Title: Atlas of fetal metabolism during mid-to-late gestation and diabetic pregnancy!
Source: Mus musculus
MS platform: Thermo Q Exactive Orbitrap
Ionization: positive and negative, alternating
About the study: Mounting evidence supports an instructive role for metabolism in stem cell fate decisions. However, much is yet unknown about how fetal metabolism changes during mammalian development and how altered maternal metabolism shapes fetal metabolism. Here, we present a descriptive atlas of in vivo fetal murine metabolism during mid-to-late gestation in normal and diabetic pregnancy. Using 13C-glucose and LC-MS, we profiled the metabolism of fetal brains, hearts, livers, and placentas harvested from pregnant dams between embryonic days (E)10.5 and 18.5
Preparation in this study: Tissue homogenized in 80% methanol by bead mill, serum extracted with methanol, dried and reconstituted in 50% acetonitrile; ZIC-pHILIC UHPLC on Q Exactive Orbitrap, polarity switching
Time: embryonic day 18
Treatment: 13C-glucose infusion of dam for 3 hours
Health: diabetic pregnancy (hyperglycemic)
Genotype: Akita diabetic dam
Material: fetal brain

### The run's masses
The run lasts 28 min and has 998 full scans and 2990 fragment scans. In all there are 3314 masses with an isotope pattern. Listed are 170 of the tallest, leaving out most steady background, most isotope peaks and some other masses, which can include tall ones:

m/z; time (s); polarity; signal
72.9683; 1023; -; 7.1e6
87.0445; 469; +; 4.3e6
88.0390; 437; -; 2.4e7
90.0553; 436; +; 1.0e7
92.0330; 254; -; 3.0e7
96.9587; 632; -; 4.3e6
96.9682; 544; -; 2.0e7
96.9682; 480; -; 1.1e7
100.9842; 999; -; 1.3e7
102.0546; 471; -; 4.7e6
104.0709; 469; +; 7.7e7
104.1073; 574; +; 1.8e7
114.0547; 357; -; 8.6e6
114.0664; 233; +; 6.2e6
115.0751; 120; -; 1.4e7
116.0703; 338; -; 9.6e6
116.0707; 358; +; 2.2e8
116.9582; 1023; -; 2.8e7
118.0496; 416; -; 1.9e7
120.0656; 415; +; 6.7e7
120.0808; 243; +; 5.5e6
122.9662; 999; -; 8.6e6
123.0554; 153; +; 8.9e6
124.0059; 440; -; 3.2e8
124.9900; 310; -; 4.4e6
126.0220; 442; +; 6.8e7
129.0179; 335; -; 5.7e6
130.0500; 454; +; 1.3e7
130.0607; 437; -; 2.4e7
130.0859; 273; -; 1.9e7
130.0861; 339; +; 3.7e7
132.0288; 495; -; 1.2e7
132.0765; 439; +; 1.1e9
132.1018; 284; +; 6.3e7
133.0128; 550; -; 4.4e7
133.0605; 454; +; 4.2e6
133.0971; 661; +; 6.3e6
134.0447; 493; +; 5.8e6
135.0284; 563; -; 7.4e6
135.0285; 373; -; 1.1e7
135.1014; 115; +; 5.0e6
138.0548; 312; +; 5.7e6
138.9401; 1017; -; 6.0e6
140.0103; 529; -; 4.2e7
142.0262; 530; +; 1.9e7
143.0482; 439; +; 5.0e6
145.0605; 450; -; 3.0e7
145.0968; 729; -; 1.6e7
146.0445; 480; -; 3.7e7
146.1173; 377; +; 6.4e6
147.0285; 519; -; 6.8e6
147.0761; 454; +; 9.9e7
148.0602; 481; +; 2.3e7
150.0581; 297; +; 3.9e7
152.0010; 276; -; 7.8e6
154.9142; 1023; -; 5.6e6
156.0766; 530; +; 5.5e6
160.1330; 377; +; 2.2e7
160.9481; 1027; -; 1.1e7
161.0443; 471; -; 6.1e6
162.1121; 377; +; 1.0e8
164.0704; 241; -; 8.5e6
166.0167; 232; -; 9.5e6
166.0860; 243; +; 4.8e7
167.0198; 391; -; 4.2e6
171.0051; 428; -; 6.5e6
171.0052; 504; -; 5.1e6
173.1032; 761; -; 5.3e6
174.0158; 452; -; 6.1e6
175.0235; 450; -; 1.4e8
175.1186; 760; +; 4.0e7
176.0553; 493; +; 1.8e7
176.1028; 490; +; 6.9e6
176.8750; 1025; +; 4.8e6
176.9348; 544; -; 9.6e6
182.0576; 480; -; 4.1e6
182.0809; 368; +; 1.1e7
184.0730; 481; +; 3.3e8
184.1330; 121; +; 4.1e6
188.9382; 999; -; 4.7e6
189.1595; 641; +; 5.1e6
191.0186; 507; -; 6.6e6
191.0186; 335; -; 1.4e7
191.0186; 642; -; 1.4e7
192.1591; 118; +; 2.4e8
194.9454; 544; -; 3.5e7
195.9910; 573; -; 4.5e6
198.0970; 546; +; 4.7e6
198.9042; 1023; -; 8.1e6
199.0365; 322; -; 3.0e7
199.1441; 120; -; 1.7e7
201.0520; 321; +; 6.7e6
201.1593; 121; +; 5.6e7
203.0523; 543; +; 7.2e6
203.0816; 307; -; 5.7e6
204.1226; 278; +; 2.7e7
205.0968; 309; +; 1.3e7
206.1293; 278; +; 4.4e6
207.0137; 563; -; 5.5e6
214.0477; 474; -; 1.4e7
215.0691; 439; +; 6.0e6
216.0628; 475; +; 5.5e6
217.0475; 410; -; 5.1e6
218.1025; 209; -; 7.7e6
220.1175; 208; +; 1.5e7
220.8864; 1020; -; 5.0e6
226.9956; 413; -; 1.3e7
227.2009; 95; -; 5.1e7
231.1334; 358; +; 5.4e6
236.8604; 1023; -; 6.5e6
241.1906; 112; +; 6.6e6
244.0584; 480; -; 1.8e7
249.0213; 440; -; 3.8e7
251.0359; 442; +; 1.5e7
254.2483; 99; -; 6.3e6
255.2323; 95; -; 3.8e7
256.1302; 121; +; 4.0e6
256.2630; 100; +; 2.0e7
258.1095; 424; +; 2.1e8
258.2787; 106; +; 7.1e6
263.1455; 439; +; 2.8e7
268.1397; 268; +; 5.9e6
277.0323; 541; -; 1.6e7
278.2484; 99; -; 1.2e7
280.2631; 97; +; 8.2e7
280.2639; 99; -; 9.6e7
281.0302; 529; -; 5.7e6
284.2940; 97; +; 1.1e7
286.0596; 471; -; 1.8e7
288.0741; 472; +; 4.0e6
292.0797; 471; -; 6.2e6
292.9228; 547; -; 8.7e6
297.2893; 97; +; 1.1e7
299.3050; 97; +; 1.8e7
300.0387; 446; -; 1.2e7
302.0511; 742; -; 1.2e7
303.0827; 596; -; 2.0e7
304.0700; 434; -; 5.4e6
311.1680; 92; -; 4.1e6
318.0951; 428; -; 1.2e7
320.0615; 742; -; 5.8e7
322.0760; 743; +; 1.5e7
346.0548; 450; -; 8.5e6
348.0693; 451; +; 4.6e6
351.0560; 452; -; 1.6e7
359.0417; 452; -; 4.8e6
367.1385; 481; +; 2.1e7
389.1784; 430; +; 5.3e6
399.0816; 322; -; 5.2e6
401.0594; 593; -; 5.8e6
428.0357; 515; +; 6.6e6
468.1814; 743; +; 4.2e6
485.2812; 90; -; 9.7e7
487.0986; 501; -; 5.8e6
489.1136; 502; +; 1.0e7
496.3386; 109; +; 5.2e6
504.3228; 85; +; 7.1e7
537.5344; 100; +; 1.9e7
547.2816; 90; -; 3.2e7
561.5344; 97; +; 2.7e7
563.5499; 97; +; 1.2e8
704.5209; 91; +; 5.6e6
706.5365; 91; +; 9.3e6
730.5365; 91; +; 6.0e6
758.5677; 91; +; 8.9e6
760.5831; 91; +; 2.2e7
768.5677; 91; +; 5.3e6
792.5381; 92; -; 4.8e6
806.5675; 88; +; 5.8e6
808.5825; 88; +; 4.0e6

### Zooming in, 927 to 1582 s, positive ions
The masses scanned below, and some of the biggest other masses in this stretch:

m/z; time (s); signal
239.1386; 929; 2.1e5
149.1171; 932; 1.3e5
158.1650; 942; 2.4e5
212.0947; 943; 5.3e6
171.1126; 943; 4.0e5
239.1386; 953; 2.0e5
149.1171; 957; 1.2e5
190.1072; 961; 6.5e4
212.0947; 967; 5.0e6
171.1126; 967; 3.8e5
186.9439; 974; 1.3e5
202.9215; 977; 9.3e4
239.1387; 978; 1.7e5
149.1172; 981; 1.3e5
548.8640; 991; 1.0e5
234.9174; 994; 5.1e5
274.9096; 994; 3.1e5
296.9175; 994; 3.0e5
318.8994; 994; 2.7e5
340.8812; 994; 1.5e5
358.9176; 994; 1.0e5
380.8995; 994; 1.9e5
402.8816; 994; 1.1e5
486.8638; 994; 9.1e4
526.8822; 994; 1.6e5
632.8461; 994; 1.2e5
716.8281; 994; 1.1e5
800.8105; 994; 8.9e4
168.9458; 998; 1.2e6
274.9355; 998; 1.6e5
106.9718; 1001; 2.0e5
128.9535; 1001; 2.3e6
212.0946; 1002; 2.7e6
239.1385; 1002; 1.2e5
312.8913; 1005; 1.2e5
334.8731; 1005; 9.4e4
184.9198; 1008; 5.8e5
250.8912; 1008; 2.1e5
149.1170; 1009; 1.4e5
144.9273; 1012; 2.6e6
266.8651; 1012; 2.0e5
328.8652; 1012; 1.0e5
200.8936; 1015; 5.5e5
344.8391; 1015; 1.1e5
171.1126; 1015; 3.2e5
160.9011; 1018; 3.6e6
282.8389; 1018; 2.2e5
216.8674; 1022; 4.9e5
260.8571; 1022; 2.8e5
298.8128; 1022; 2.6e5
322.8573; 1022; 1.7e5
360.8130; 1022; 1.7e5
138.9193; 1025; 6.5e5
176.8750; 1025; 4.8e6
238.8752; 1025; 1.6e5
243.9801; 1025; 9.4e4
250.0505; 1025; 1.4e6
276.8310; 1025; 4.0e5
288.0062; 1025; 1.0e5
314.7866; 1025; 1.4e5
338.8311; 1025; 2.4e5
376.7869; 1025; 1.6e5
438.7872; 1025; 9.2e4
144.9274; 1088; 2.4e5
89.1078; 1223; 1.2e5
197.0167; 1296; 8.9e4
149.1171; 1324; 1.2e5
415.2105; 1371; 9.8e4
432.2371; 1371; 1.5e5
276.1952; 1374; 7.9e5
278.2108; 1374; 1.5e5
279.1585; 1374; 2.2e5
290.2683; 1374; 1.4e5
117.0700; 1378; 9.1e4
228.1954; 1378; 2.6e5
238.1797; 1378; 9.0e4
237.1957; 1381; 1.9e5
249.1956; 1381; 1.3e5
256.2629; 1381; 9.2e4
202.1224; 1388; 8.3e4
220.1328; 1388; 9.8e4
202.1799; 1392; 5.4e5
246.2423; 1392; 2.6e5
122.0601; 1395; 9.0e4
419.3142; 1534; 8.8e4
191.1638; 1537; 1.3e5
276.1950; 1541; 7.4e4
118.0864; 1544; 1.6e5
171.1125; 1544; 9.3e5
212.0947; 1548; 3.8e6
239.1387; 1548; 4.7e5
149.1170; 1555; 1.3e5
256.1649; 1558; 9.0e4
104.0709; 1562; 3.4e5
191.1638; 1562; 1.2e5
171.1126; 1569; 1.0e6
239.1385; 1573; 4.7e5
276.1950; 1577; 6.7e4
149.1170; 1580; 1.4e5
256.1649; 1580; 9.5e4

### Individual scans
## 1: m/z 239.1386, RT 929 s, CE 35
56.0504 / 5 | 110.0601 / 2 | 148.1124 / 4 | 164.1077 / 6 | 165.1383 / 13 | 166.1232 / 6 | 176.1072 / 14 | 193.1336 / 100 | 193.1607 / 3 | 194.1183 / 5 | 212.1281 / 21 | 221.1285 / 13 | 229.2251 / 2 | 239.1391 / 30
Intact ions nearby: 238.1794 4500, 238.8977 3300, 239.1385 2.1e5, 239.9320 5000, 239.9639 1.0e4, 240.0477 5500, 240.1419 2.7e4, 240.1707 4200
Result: Ion formula C12H19N2O3+; adduct and structure open. Class: Carboxylic acids and derivatives.
Candidates for C12H18N2O3 [M+H]+, with the chance of each: O=C(O)C1C2CNCC(C2)C2CCCC(=O)N21, p=0.04 | 2-amino-6-(2-formyl-5-methylpyrrol-1-yl)hexanoic acid, Cc1ccc(C=O)n1CCCCC(N)C(=O)O (in silico), p=0.04 | O=C(O)C1CC2(CN1)CC1(CCCC1)NC2=O, p=0.03 | other, p=0.89
Peak assignments: 56.0504 C3H6N+ | 148.1124 C10H14N+ (C2H5NO3 lost) | 164.1077 C10H14NO+ (C2H5NO2 lost) | 165.1383 C10H17N2+ (C2H2O3 lost) | 166.1232 C10H16NO+ (C2H3NO2 lost) | 176.1072 C11H14NO+ (CH5NO2 lost) | 193.1336 C11H17N2O+ (CH2O2 lost) | 194.1183 C11H16NO2+ (CH3NO lost) | 212.1281 C11H18NO3+ (HCN lost) | 221.1285 C12H17N2O2+ (H2O lost) | 239.1391 C12H19N2O3+ (precursor)

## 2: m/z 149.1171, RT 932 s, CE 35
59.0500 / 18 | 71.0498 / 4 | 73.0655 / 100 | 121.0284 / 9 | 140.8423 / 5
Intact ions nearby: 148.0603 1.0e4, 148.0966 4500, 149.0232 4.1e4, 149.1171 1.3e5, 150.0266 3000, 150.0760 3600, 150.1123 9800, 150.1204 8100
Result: Ion C7H17O3+, likely [M+H]+ of C7H16O3; structure open. Class: Organooxygen compounds.
Candidates for C7H16O3 [M+H]+, with the chance of each: 1-(1-methoxypropan-2-yloxy)propan-2-ol, COCC(C)OCC(C)O, p=0.21 | 2-(2-methoxypropoxy)propan-1-ol, COC(C)COC(C)CO, p=0.03 | other, p=0.76
Peak assignments: 59.0500 C3H7O+ (C4H10O2 lost) | 71.0498 C4H7O+ | 73.0655 C4H9O+ (C3H8O2 lost)

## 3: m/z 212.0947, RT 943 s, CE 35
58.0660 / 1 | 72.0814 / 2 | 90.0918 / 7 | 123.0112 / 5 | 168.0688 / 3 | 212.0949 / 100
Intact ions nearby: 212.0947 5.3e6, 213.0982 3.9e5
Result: Ion formula C7H18NO4S+; adduct and structure open. Class: Organic sulfonic acids and derivatives.
Peak assignments: 58.0660 C3H8N+ | 72.0814 C4H10N+ | 90.0918 C4H12NO+ | 123.0112 C3H7O3S+ (C4H11NO lost) | 168.0688 C5H14NO3S+ (C2H4O lost) | 212.0949 C7H18NO4S+ (precursor)

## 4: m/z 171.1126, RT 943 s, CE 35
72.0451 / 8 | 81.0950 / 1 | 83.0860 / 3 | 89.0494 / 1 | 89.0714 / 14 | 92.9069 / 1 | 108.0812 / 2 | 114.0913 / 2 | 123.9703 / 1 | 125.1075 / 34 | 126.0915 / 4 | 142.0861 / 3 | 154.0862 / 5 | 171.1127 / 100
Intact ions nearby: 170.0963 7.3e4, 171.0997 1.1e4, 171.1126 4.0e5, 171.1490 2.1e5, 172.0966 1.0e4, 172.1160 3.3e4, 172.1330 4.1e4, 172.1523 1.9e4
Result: Ion formula C8H15N2O2+; adduct and structure open.
Candidates for C8H14N2O2 [M+H]+, with the chance of each: 1,5-diazecane-2,6-dione, O=C1CCCCNC(=O)CCN1, p=0.10 | other, p=0.90
Peak assignments: 72.0451 C3H6NO+ (C5H9NO lost) | 83.0860 C6H11+ (C2H4N2O2 lost) | 89.0714 C3H9N2O+ (C5H6O lost) | 108.0812 C7H10N+ (CH5NO2 lost) | 114.0913 C6H12NO+ (C2H3NO lost) | 125.1075 C7H13N2+ (CH2O2 lost) | 126.0915 C7H12NO+ (CH3NO lost) | 142.0861 C7H12NO2+ (CH3N lost) | 154.0862 C8H12NO2+ (NH3 lost) | 171.1127 C8H15N2O2+ (precursor)

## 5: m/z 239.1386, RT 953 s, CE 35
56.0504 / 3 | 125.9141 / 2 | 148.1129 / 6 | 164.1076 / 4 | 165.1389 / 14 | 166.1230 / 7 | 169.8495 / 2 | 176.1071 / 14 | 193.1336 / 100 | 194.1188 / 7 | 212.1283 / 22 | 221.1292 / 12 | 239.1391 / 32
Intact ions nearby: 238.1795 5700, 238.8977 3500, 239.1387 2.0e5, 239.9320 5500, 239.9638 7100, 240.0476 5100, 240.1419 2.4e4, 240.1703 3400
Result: Ion formula C12H19N2O3+; adduct and structure open. Class: Carboxylic acids and derivatives.
Candidates for C12H18N2O3 [M+H]+, with the chance of each: O=C(O)C1C2CNCC(C2)C2CCCC(=O)N21, p=0.04 | 2-amino-6-(2-formyl-5-methylpyrrol-1-yl)hexanoic acid, Cc1ccc(C=O)n1CCCCC(N)C(=O)O (in silico), p=0.04 | O=C(O)C1CC2(CN1)CC1(CCCC1)NC2=O, p=0.03 | other, p=0.89
Peak assignments: 148.1129 C10H14N+ (C2H5NO3 lost) | 164.1076 C10H14NO+ (C2H5NO2 lost) | 165.1389 C10H17N2+ (C2H2O3 lost) | 166.1230 C10H16NO+ (C2H3NO2 lost) | 176.1071 C11H14NO+ (CH5NO2 lost) | 193.1336 C11H17N2O+ (CH2O2 lost) | 212.1283 C11H18NO3+ (HCN lost) | 221.1292 C12H17N2O2+ (H2O lost) | 239.1391 C12H19N2O3+ (precursor)

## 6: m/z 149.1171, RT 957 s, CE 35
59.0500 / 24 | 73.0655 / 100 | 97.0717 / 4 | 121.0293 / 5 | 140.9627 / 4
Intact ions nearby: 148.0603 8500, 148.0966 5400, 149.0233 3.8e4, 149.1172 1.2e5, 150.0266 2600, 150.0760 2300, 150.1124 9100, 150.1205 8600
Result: Ion C7H17O3+, likely [M+H]+ of C7H16O3; structure open. Class: Organooxygen compounds.
Candidates for C7H16O3 [M+H]+, with the chance of each: 1-(1-methoxypropan-2-yloxy)propan-2-ol, COCC(C)OCC(C)O, p=0.21 | 2-(2-methoxypropoxy)propan-1-ol, COC(C)COC(C)CO, p=0.03 | other, p=0.76
Peak assignments: 59.0500 C3H7O+ (C4H10O2 lost) | 73.0655 C4H9O+ (C3H8O2 lost)

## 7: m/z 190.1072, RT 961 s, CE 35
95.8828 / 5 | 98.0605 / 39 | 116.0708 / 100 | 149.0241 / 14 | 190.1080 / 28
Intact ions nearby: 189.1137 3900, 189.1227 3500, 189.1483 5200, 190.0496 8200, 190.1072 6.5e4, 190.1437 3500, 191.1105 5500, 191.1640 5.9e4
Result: Ion formula C8H16NO4+; adduct and structure open. Class: Carboxylic acids and derivatives.
Peak assignments: 98.0605 C5H8NO+ (C3H8O3 lost) | 116.0708 C5H10NO2+ (C3H6O2 lost) | 190.1080 C8H16NO4+ (precursor)

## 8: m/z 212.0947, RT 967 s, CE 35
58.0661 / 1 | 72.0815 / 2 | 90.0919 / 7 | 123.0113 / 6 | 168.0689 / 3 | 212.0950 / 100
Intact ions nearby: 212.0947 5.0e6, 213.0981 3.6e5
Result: Ion formula C7H18NO4S+; adduct and structure open. Class: Organic sulfonic acids and derivatives.
Peak assignments: 58.0661 C3H8N+ | 72.0815 C4H10N+ | 90.0919 C4H12NO+ | 123.0113 C3H7O3S+ (C4H11NO lost) | 168.0689 C5H14NO3S+ (C2H4O lost) | 212.0950 C7H18NO4S+ (precursor)

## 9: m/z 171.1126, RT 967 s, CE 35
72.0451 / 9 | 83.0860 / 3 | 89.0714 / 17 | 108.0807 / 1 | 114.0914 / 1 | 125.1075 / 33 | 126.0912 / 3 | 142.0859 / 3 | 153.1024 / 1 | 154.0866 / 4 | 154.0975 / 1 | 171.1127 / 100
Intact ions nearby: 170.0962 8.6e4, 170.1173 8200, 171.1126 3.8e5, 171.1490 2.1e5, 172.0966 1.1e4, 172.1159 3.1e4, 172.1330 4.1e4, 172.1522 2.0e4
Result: Ion formula C8H15N2O2+; adduct and structure open.
Candidates for C8H14N2O2 [M+H]+, with the chance of each: 1,5-diazecane-2,6-dione, O=C1CCCCNC(=O)CCN1, p=0.10 | other, p=0.90
Peak assignments: 72.0451 C3H6NO+ (C5H9NO lost) | 83.0860 C6H11+ (C2H4N2O2 lost) | 89.0714 C3H9N2O+ (C5H6O lost) | 114.0914 C6H12NO+ (C2H3NO lost) | 125.1075 C7H13N2+ (CH2O2 lost) | 126.0912 C7H12NO+ (CH3NO lost) | 142.0859 C7H12NO2+ (CH3N lost) | 154.0866 C8H12NO2+ (NH3 lost) | 171.1127 C8H15N2O2+ (precursor)

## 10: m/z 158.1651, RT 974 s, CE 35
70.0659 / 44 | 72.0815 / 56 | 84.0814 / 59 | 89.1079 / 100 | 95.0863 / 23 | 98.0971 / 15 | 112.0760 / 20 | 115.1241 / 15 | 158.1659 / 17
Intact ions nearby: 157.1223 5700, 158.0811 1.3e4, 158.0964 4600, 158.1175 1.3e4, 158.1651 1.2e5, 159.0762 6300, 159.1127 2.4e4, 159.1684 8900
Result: Ion C8H20N3+, likely [M+H]+ of C8H19N3; structure open.
Candidates for C8H19N3 [M+H]+, with the chance of each: NCC=CCNCCCCN (in silico), p=0.15 | CNCCCNCC=CCN (in silico), p=0.03 | other, p=0.82
Peak assignments: 70.0659 C4H8N+ (C4H12N2 lost) | 72.0815 C4H10N+ (C4H10N2 lost) | 84.0814 C5H10N+ (C3H10N2 lost) | 89.1079 C4H13N2+ (C4H7N lost) | 98.0971 C6H12N+ (C2H8N2 lost) | 158.1659 C8H20N3+ (precursor)

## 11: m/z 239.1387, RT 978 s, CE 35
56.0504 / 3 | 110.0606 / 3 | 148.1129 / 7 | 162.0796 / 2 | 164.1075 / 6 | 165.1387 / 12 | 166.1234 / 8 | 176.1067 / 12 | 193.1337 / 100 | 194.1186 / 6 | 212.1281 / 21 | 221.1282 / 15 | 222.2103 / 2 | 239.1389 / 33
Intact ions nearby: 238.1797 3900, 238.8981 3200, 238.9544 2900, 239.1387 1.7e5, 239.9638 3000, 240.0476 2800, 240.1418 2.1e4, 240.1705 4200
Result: Ion formula C12H19N2O3+; adduct and structure open. Class: Carboxylic acids and derivatives.
Candidates for C12H18N2O3 [M+H]+, with the chance of each: O=C(O)C1C2CNCC(C2)C2CCCC(=O)N21, p=0.04 | 2-amino-6-(2-formyl-5-methylpyrrol-1-yl)hexanoic acid, Cc1ccc(C=O)n1CCCCC(N)C(=O)O (in silico), p=0.04 | O=C(O)C1CC2(CN1)CC1(CCCC1)NC2=O, p=0.03 | other, p=0.89
Peak assignments: 148.1129 C10H14N+ (C2H5NO3 lost) | 164.1075 C10H14NO+ (C2H5NO2 lost) | 165.1387 C10H17N2+ (C2H2O3 lost) | 166.1234 C10H16NO+ (C2H3NO2 lost) | 176.1067 C11H14NO+ (CH5NO2 lost) | 193.1337 C11H17N2O+ (CH2O2 lost) | 194.1186 C11H16NO2+ (CH3NO lost) | 212.1281 C11H18NO3+ (HCN lost) | 221.1282 C12H17N2O2+ (H2O lost) | 239.1389 C12H19N2O3+ (precursor)

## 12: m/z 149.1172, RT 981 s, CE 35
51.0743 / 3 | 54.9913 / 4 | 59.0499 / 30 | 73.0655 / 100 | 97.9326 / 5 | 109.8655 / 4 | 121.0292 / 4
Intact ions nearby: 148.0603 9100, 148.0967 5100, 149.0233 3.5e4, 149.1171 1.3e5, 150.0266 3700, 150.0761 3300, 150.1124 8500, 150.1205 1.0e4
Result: Ion C7H17O3+, likely [M+H]+ of C7H16O3; structure open. Class: Organooxygen compounds.
Candidates for C7H16O3 [M+H]+, with the chance of each: 1-(1-methoxypropan-2-yloxy)propan-2-ol, COCC(C)OCC(C)O, p=0.21 | 2-(2-methoxypropoxy)propan-1-ol, COC(C)COC(C)CO, p=0.03 | other, p=0.76
Peak assignments: 59.0499 C3H7O+ (C4H10O2 lost) | 73.0655 C4H9O+ (C3H8O2 lost)

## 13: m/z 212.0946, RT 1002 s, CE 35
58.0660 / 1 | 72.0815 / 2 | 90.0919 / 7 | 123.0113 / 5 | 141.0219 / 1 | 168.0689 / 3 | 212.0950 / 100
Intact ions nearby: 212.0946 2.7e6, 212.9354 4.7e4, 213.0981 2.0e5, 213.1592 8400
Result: Ion formula C7H18NO4S+; adduct and structure open.
Peak assignments: 58.0660 C3H8N+ | 72.0815 C4H10N+ | 90.0919 C4H12NO+ | 123.0113 C3H7O3S+ (C4H11NO lost) | 141.0219 C3H9O4S+ (C4H9N lost) | 168.0689 C5H14NO3S+ (C2H4O lost) | 212.0950 C7H18NO4S+ (precursor)

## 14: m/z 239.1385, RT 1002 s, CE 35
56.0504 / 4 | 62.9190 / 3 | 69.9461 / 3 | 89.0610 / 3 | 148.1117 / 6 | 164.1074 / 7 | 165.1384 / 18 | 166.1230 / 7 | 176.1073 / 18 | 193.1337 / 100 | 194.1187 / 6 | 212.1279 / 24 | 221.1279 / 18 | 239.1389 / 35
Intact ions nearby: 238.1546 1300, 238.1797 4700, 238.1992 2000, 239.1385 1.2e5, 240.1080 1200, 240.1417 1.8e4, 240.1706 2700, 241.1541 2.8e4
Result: Ion formula C12H19N2O3+; adduct and structure open. Class: Carboxylic acids and derivatives.
Candidates for C12H18N2O3 [M+H]+, with the chance of each: O=C(O)C1C2CNCC(C2)C2CCCC(=O)N21, p=0.04 | 2-amino-6-(2-formyl-5-methylpyrrol-1-yl)hexanoic acid, Cc1ccc(C=O)n1CCCCC(N)C(=O)O (in silico), p=0.04 | O=C(O)C1CC2(CN1)CC1(CCCC1)NC2=O, p=0.03 | other, p=0.89
Peak assignments: 148.1117 C10H14N+ (C2H5NO3 lost) | 164.1074 C10H14NO+ (C2H5NO2 lost) | 165.1384 C10H17N2+ (C2H2O3 lost) | 166.1230 C10H16NO+ (C2H3NO2 lost) | 176.1073 C11H14NO+ (CH5NO2 lost) | 193.1337 C11H17N2O+ (CH2O2 lost) | 194.1187 C11H16NO2+ (CH3NO lost) | 212.1279 C11H18NO3+ (HCN lost) | 221.1279 C12H17N2O2+ (H2O lost) | 239.1389 C12H19N2O3+ (precursor)

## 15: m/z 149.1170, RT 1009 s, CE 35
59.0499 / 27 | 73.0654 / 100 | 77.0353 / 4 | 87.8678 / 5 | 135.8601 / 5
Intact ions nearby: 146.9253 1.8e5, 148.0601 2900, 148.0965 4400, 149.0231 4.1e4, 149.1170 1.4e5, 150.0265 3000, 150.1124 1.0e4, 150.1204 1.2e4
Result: Ion formula C7H17O3+; adduct and structure open. Class: Organooxygen compounds.
Peak assignments: 59.0499 C3H7O+ (C4H10O2 lost) | 73.0654 C4H9O+ (C3H8O2 lost)

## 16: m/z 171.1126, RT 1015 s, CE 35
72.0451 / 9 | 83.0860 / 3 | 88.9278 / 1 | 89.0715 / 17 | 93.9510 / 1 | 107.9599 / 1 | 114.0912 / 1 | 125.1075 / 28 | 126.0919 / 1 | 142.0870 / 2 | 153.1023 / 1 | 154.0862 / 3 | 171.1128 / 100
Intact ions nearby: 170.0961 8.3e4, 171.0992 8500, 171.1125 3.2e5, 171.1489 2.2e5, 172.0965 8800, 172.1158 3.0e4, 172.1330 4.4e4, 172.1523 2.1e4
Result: Ion formula C8H15N2O2+; adduct and structure open.
Candidates for C8H14N2O2 [M+H]+, with the chance of each: 1,5-diazecane-2,6-dione, O=C1CCCCNC(=O)CCN1, p=0.10 | other, p=0.90
Peak assignments: 72.0451 C3H6NO+ (C5H9NO lost) | 83.0860 C6H11+ (C2H4N2O2 lost) | 89.0715 C3H9N2O+ (C5H6O lost) | 114.0912 C6H12NO+ (C2H3NO lost) | 125.1075 C7H13N2+ (CH2O2 lost) | 126.0919 C7H12NO+ (CH3NO lost) | 142.0870 C7H12NO2+ (CH3N lost) | 153.1023 C8H13N2O+ (H2O lost) | 154.0862 C8H12NO2+ (NH3 lost) | 171.1128 C8H15N2O2+ (precursor)

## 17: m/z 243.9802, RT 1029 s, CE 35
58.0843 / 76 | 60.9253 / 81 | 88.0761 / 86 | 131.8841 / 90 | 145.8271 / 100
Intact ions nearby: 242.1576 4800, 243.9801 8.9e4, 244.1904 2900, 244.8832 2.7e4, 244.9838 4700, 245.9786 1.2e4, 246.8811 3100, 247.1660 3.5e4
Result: Likely inorganic or metal-containing ion.

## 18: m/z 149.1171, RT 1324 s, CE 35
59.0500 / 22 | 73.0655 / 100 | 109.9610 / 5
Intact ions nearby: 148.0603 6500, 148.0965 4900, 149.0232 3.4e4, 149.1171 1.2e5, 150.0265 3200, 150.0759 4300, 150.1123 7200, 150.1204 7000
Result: Ion C7H17O3+, likely [M+H]+ of C7H16O3; structure open. Class: Organooxygen compounds.
Peak assignments: 59.0500 C3H7O+ (C4H10O2 lost) | 73.0655 C4H9O+ (C3H8O2 lost)

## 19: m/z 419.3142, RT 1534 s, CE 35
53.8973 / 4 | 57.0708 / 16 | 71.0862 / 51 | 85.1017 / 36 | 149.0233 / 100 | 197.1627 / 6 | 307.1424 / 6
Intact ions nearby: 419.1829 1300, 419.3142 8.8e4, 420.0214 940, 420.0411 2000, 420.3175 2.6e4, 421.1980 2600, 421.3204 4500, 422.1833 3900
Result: Formula only (level 4): ion C26H43O4+; adduct uncertain.
Peak assignments: 57.0708 C4H9+ | 71.0862 C5H11+ | 85.1017 C6H13+ | 149.0233 C8H5O3+

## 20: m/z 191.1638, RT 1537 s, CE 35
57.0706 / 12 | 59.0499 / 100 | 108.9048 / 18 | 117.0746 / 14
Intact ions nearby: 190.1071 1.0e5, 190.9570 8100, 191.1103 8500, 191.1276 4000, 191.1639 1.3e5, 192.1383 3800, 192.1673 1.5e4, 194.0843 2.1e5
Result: Ion C10H23O3+, likely [M+H]+ of C10H22O3; structure open.
Candidates for C10H22O3 [M+H]+, with the chance of each: 1-(1-butoxypropan-2-yloxy)propan-2-ol, CCCCOCC(C)OCC(C)O, p=0.19 | 2-(2-butoxypropoxy)propan-1-ol, CCCCOC(C)COC(C)CO, p=0.03 | other, p=0.78
Peak assignments: 57.0706 C4H9+ | 59.0499 C3H7O+

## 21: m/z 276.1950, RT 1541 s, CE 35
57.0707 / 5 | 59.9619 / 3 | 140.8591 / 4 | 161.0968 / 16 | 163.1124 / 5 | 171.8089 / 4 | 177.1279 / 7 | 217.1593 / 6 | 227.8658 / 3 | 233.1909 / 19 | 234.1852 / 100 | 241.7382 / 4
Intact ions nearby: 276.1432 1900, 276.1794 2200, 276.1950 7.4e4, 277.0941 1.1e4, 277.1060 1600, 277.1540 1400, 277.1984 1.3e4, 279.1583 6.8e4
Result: Ion formula C17H26NO2+; adduct and structure open.
Candidates for C17H25NO2 [M+H]+, with the chance of each: CC(C)(C)c1cc(C2CC(=O)N2)cc(C(C)(C)C)c1O (in silico), p=0.10 | 3-(3,5-ditert-butyl-2-hydroxyphenyl)prop-2-enamide, CC(C)(C)c1cc(C=CC(N)=O)c(O)c(C(C)(C)C)c1, p=0.03 | other, p=0.87
Peak assignments: 57.0707 C4H9+ | 161.0968 C11H13O+ | 163.1124 C11H15O+ | 177.1279 C12H17O+ (C5H9NO lost) | 217.1593 C15H21O+ (C2H5NO lost) | 233.1909 C16H25O+ (HNCO lost) | 234.1852 C15H24NO+ (C2H2O lost)

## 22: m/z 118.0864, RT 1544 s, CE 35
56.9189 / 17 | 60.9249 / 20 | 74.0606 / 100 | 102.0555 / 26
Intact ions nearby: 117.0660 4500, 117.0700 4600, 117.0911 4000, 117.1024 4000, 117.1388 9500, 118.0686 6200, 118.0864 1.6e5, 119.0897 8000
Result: Ion formula C5H12NO2+; adduct and structure open.
Peak assignments: 74.0606 C3H8NO+ (C2H4O lost) | 102.0555 C4H8NO2+ (CH4 lost)

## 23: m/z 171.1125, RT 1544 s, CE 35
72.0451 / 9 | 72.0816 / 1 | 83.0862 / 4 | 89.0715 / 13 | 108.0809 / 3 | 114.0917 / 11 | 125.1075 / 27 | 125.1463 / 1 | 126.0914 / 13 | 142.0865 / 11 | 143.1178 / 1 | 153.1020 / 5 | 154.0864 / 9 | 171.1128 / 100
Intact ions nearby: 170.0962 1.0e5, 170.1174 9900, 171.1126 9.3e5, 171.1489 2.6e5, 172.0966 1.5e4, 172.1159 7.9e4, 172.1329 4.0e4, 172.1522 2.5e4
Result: Ion formula C8H15N2O2+; adduct and structure open.
Candidates for C8H14N2O2 [M+H]+, with the chance of each: 1,5-diazecane-2,6-dione, O=C1CCCCNC(=O)CCN1, p=0.10 | other, p=0.90
Peak assignments: 72.0451 C3H6NO+ (C5H9NO lost) | 83.0862 C6H11+ (C2H4N2O2 lost) | 89.0715 C3H9N2O+ (C5H6O lost) | 108.0809 C7H10N+ (CH5NO2 lost) | 114.0917 C6H12NO+ (C2H3NO lost) | 125.1075 C7H13N2+ (CH2O2 lost) | 126.0914 C7H12NO+ (CH3NO lost) | 142.0865 C7H12NO2+ (CH3N lost) | 143.1178 C7H15N2O+ (CO lost) | 153.1020 C8H13N2O+ (H2O lost) | 154.0864 C8H12NO2+ (NH3 lost) | 171.1128 C8H15N2O2+ (precursor)

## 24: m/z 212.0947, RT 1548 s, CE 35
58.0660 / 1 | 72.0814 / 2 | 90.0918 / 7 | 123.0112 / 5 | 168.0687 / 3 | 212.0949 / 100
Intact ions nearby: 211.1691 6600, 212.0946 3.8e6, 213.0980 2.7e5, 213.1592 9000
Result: Ion formula C7H18NO4S+; adduct and structure open. Class: Organic sulfonic acids and derivatives.
Peak assignments: 58.0660 C3H8N+ | 72.0814 C4H10N+ | 90.0918 C4H12NO+ | 123.0112 C3H7O3S+ (C4H11NO lost) | 168.0687 C5H14NO3S+ (C2H4O lost) | 212.0949 C7H18NO4S+ (precursor)

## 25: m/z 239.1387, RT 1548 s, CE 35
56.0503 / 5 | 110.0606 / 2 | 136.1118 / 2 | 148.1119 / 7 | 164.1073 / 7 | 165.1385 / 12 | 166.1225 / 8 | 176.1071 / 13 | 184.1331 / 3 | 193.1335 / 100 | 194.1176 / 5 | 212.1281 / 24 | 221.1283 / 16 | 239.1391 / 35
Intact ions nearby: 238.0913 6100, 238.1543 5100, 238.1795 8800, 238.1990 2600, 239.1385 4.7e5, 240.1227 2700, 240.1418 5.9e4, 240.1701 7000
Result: Ion formula C12H19N2O3+; adduct and structure open. Class: Carboxylic acids and derivatives.
Candidates for C12H18N2O3 [M+H]+, with the chance of each: O=C(O)C1C2CNCC(C2)C2CCCC(=O)N21, p=0.04 | 2-amino-6-(2-formyl-5-methylpyrrol-1-yl)hexanoic acid, Cc1ccc(C=O)n1CCCCC(N)C(=O)O (in silico), p=0.04 | O=C(O)C1CC2(CN1)CC1(CCCC1)NC2=O, p=0.03 | other, p=0.89
Peak assignments: 56.0503 C3H6N+ | 148.1119 C10H14N+ (C2H5NO3 lost) | 164.1073 C10H14NO+ (C2H5NO2 lost) | 165.1385 C10H17N2+ (C2H2O3 lost) | 166.1225 C10H16NO+ (C2H3NO2 lost) | 176.1071 C11H14NO+ (CH5NO2 lost) | 193.1335 C11H17N2O+ (CH2O2 lost) | 194.1176 C11H16NO2+ (CH3NO lost) | 212.1281 C11H18NO3+ (HCN lost) | 221.1283 C12H17N2O2+ (H2O lost) | 239.1391 C12H19N2O3+ (precursor)

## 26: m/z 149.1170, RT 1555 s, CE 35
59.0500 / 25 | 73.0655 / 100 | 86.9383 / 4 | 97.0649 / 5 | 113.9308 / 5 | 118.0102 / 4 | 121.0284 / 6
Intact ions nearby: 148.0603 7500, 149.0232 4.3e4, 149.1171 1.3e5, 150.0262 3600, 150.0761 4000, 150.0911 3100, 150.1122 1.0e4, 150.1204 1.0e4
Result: Ion C7H17O3+, likely [M+H]+ of C7H16O3; structure open. Class: Organooxygen compounds.
Candidates for C7H16O3 [M+H]+, with the chance of each: 1-(1-methoxypropan-2-yloxy)propan-2-ol, COCC(C)OCC(C)O, p=0.21 | 2-(2-methoxypropoxy)propan-1-ol, COC(C)COC(C)CO, p=0.03 | other, p=0.76
Peak assignments: 59.0500 C3H7O+ (C4H10O2 lost) | 73.0655 C4H9O+ (C3H8O2 lost) | 97.0649 C6H9O+

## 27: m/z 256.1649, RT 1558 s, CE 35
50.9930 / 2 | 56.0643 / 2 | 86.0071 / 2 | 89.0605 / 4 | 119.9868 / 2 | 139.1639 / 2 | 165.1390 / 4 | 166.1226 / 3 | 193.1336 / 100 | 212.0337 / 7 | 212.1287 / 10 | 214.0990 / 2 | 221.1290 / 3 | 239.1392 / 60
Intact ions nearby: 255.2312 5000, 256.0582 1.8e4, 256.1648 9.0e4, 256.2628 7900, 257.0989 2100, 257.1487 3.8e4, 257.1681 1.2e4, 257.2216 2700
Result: Ion C12H22N3O3+, likely [M+NH4]+ of C12H18N2O3; structure open.
Peak assignments: 165.1390 C10H17N2+ (C2H5NO3 lost) | 193.1336 C11H17N2O+ (CH5NO2 lost) | 212.1287 C11H18NO3+ (CH4N2 lost) | 239.1392 C12H19N2O3+ (NH3 lost)

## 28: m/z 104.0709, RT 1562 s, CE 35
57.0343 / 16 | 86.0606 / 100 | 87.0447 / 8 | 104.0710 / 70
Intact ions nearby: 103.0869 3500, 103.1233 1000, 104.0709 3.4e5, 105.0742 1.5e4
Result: Ion formula C4H10NO2+; adduct and structure open.
Candidates for C4H9NO2 [M+H]+, with the chance of each: HBA, CC(O)CC(N)=O, p=0.06 | amino(oxetan-3-yl)methanol, NC(O)C1COC1, p=0.04 | 3-amino-2-hydroxybutanal, CC(N)C(O)C=O, p=0.04 | other, p=0.86
Peak assignments: 57.0343 C3H5O+ (CH5NO lost) | 86.0606 C4H8NO+ (H2O lost) | 87.0447 C4H7O2+ (NH3 lost) | 104.0710 C4H10NO2+ (precursor)

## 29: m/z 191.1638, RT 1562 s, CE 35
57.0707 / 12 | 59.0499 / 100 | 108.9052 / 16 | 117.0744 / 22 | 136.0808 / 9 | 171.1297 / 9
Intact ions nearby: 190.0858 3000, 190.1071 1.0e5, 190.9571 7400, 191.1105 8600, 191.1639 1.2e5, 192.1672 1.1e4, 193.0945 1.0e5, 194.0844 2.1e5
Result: Ion C10H23O3+, likely [M+H]+ of C10H22O3; structure open. Class: Organooxygen compounds.
Candidates for C10H22O3 [M+H]+, with the chance of each: 1-(1-butoxypropan-2-yloxy)propan-2-ol, CCCCOCC(C)OCC(C)O, p=0.19 | 2-(2-butoxypropoxy)propan-1-ol, CCCCOC(C)COC(C)CO, p=0.03 | other, p=0.78
Peak assignments: 57.0707 C4H9+ | 59.0499 C3H7O+

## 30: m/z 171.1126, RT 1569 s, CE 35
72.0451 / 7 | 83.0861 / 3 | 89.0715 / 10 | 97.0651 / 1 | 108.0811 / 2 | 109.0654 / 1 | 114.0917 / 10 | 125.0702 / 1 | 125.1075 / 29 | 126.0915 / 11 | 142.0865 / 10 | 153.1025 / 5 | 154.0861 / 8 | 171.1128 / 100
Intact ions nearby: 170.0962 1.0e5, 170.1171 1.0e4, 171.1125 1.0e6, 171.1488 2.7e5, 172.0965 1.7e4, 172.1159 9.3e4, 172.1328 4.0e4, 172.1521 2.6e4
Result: Ion formula C8H15N2O2+; adduct and structure open.
Candidates for C8H14N2O2 [M+H]+, with the chance of each: 1,5-diazecane-2,6-dione, O=C1CCCCNC(=O)CCN1, p=0.10 | other, p=0.90
Peak assignments: 72.0451 C3H6NO+ (C5H9NO lost) | 83.0861 C6H11+ (C2H4N2O2 lost) | 89.0715 C3H9N2O+ (C5H6O lost) | 108.0811 C7H10N+ (CH5NO2 lost) | 114.0917 C6H12NO+ (C2H3NO lost) | 125.1075 C7H13N2+ (CH2O2 lost) | 126.0915 C7H12NO+ (CH3NO lost) | 142.0865 C7H12NO2+ (CH3N lost) | 153.1025 C8H13N2O+ (H2O lost) | 154.0861 C8H12NO2+ (NH3 lost) | 171.1128 C8H15N2O2+ (precursor)

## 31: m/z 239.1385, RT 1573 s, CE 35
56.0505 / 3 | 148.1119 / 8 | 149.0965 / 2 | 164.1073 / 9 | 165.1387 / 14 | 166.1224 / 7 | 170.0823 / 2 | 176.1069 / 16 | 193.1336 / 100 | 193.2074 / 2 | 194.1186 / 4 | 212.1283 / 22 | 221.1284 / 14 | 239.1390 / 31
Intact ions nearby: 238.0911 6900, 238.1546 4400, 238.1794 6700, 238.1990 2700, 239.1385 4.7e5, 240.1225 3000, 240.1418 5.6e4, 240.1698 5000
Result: Ion formula C12H19N2O3+; adduct and structure open. Class: Carboxylic acids and derivatives.
Candidates for C12H18N2O3 [M+H]+, with the chance of each: O=C(O)C1C2CNCC(C2)C2CCCC(=O)N21, p=0.04 | 2-amino-6-(2-formyl-5-methylpyrrol-1-yl)hexanoic acid, Cc1ccc(C=O)n1CCCCC(N)C(=O)O (in silico), p=0.04 | O=C(O)C1CC2(CN1)CC1(CCCC1)NC2=O, p=0.03 | other, p=0.89
Peak assignments: 148.1119 C10H14N+ (C2H5NO3 lost) | 164.1073 C10H14NO+ (C2H5NO2 lost) | 165.1387 C10H17N2+ (C2H2O3 lost) | 166.1224 C10H16NO+ (C2H3NO2 lost) | 176.1069 C11H14NO+ (CH5NO2 lost) | 193.1336 C11H17N2O+ (CH2O2 lost) | 212.1283 C11H18NO3+ (HCN lost) | 221.1284 C12H17N2O2+ (H2O lost) | 239.1390 C12H19N2O3+ (precursor)

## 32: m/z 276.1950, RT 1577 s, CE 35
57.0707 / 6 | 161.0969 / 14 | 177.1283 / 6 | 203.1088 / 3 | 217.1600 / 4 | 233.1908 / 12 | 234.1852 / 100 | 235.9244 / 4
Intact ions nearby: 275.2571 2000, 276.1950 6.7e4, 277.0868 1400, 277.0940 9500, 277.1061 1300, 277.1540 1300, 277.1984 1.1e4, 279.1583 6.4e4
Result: Ion formula C17H26NO2+; adduct and structure open.
Peak assignments: 57.0707 C4H9+ | 161.0969 C11H13O+ | 177.1283 C12H17O+ (C5H9NO lost) | 217.1600 C15H21O+ (C2H5NO lost) | 233.1908 C16H25O+ (HNCO lost) | 234.1852 C15H24NO+ (C2H2O lost)

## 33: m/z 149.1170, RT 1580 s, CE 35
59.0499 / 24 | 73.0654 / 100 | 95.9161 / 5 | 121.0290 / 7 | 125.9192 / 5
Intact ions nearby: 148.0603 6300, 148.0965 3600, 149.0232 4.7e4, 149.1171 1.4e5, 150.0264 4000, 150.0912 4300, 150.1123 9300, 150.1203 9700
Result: Ion C7H17O3+, likely [M+H]+ of C7H16O3; structure open. Class: Organooxygen compounds.
Candidates for C7H16O3 [M+H]+, with the chance of each: 1-(1-methoxypropan-2-yloxy)propan-2-ol, COCC(C)OCC(C)O, p=0.21 | 2-(2-methoxypropoxy)propan-1-ol, COC(C)COC(C)CO, p=0.03 | other, p=0.76
Peak assignments: 59.0499 C3H7O+ (C4H10O2 lost) | 73.0654 C4H9O+ (C3H8O2 lost)

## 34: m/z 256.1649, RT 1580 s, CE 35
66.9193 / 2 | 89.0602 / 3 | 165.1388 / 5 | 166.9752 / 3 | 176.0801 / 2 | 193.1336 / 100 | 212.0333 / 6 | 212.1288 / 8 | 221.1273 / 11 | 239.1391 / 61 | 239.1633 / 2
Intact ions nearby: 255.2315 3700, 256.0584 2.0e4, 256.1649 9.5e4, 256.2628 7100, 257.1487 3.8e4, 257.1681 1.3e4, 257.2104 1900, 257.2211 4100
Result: Ion C12H22N3O3+, likely [M+NH4]+ of C12H18N2O3; structure open.
Peak assignments: 165.1388 C10H17N2+ (C2H5NO3 lost) | 193.1336 C11H17N2O+ (CH5NO2 lost) | 212.1288 C11H18NO3+ (CH4N2 lost) | 221.1273 C12H17N2O2+ (H2O + NH3 lost) | 239.1391 C12H19N2O3+ (NH3 lost)

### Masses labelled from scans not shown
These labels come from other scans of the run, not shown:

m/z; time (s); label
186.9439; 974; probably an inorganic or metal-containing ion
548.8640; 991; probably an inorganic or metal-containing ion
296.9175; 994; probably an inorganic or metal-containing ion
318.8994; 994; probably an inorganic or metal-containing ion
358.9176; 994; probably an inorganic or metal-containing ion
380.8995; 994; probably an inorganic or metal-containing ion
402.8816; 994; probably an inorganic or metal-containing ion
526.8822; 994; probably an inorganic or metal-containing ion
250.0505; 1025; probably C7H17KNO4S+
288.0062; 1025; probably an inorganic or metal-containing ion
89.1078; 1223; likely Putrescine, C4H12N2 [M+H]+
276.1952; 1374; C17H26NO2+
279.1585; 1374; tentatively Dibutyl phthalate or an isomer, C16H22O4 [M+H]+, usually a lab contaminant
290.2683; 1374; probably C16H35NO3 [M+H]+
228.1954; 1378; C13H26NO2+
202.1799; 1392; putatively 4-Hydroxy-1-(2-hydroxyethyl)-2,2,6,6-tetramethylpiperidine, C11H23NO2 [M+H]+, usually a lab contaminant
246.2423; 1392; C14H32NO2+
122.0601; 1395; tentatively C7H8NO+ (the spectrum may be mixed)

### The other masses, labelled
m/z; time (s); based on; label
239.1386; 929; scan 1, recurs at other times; C12H19N2O3+ (perhaps background, or a peak's tail)
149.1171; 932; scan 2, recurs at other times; probably C7H16O3 [M+H]+ (perhaps background, or a peak's tail)
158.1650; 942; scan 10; probably C8H19N3 [M+H]+
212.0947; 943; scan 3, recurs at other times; C7H18NO4S+ (perhaps background, or a peak's tail)
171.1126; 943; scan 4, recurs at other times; C8H15N2O2+ (perhaps background, or a peak's tail)
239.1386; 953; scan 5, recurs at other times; C12H19N2O3+ (perhaps background, or a peak's tail)
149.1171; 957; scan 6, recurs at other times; probably C7H16O3 [M+H]+ (perhaps background, or a peak's tail)
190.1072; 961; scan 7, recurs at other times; C8H16NO4+ (perhaps background, or a peak's tail)
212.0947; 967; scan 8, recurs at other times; C7H18NO4S+ (perhaps background, or a peak's tail)
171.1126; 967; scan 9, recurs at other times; C8H15N2O2+ (perhaps background, or a peak's tail)
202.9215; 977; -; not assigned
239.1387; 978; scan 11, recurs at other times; C12H19N2O3+ (perhaps background, or a peak's tail)
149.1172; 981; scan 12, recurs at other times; probably C7H16O3 [M+H]+ (perhaps background, or a peak's tail)
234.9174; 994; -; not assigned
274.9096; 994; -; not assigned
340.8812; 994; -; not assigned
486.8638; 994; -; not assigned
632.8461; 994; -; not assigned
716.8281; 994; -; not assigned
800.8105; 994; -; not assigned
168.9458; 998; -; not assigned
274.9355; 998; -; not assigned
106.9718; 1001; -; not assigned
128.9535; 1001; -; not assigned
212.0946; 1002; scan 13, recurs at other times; C7H18NO4S+ (perhaps background, or a peak's tail)
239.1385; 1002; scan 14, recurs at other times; C12H19N2O3+ (perhaps background, or a peak's tail)
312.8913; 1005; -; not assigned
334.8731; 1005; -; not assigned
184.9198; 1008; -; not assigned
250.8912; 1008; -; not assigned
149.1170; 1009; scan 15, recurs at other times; C7H17O3+ (perhaps background, or a peak's tail)
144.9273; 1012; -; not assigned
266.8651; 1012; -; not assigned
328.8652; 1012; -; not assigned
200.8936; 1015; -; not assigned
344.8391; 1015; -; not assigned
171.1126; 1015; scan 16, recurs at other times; C8H15N2O2+ (perhaps background, or a peak's tail)
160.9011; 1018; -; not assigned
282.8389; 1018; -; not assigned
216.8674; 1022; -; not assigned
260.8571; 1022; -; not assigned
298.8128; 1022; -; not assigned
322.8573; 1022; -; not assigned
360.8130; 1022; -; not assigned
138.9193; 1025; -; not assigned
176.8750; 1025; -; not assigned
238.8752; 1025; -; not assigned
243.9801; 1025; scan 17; probably an inorganic or metal-containing ion
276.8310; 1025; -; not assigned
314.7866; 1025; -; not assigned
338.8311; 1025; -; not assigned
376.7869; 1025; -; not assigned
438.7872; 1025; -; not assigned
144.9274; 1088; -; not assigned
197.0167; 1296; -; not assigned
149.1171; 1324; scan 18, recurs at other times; probably C7H16O3 [M+H]+ (perhaps background, or a peak's tail)
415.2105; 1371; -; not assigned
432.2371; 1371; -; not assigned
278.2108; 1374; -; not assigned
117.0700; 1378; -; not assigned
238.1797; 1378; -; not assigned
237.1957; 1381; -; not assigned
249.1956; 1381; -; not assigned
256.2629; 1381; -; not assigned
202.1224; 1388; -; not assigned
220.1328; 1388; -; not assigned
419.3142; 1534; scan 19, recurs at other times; C26H43O4+ (perhaps background, or a peak's tail)
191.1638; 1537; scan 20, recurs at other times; probably C10H22O3 [M+H]+ (perhaps background, or a peak's tail)
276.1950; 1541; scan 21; C17H26NO2+
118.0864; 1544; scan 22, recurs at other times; C5H12NO2+ (perhaps background, or a peak's tail)
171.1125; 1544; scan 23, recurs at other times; C8H15N2O2+ (perhaps background, or a peak's tail)
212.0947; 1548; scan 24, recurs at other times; C7H18NO4S+ (perhaps background, or a peak's tail)
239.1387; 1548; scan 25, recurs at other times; C12H19N2O3+ (perhaps background, or a peak's tail)
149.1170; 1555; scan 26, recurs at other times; probably C7H16O3 [M+H]+ (perhaps background, or a peak's tail)
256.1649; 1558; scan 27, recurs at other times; probably C12H18N2O3 [M+NH4]+ (perhaps background, or a peak's tail)
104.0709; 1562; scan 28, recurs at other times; C4H10NO2+ (perhaps background, or a peak's tail)
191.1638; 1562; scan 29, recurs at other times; probably C10H22O3 [M+H]+ (perhaps background, or a peak's tail)
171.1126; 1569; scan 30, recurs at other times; C8H15N2O2+ (perhaps background, or a peak's tail)
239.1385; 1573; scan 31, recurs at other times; C12H19N2O3+ (perhaps background, or a peak's tail)
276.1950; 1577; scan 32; C17H26NO2+
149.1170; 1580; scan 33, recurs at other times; probably C7H16O3 [M+H]+ (perhaps background, or a peak's tail)
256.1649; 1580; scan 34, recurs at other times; probably C12H18N2O3 [M+NH4]+ (perhaps background, or a peak's tail)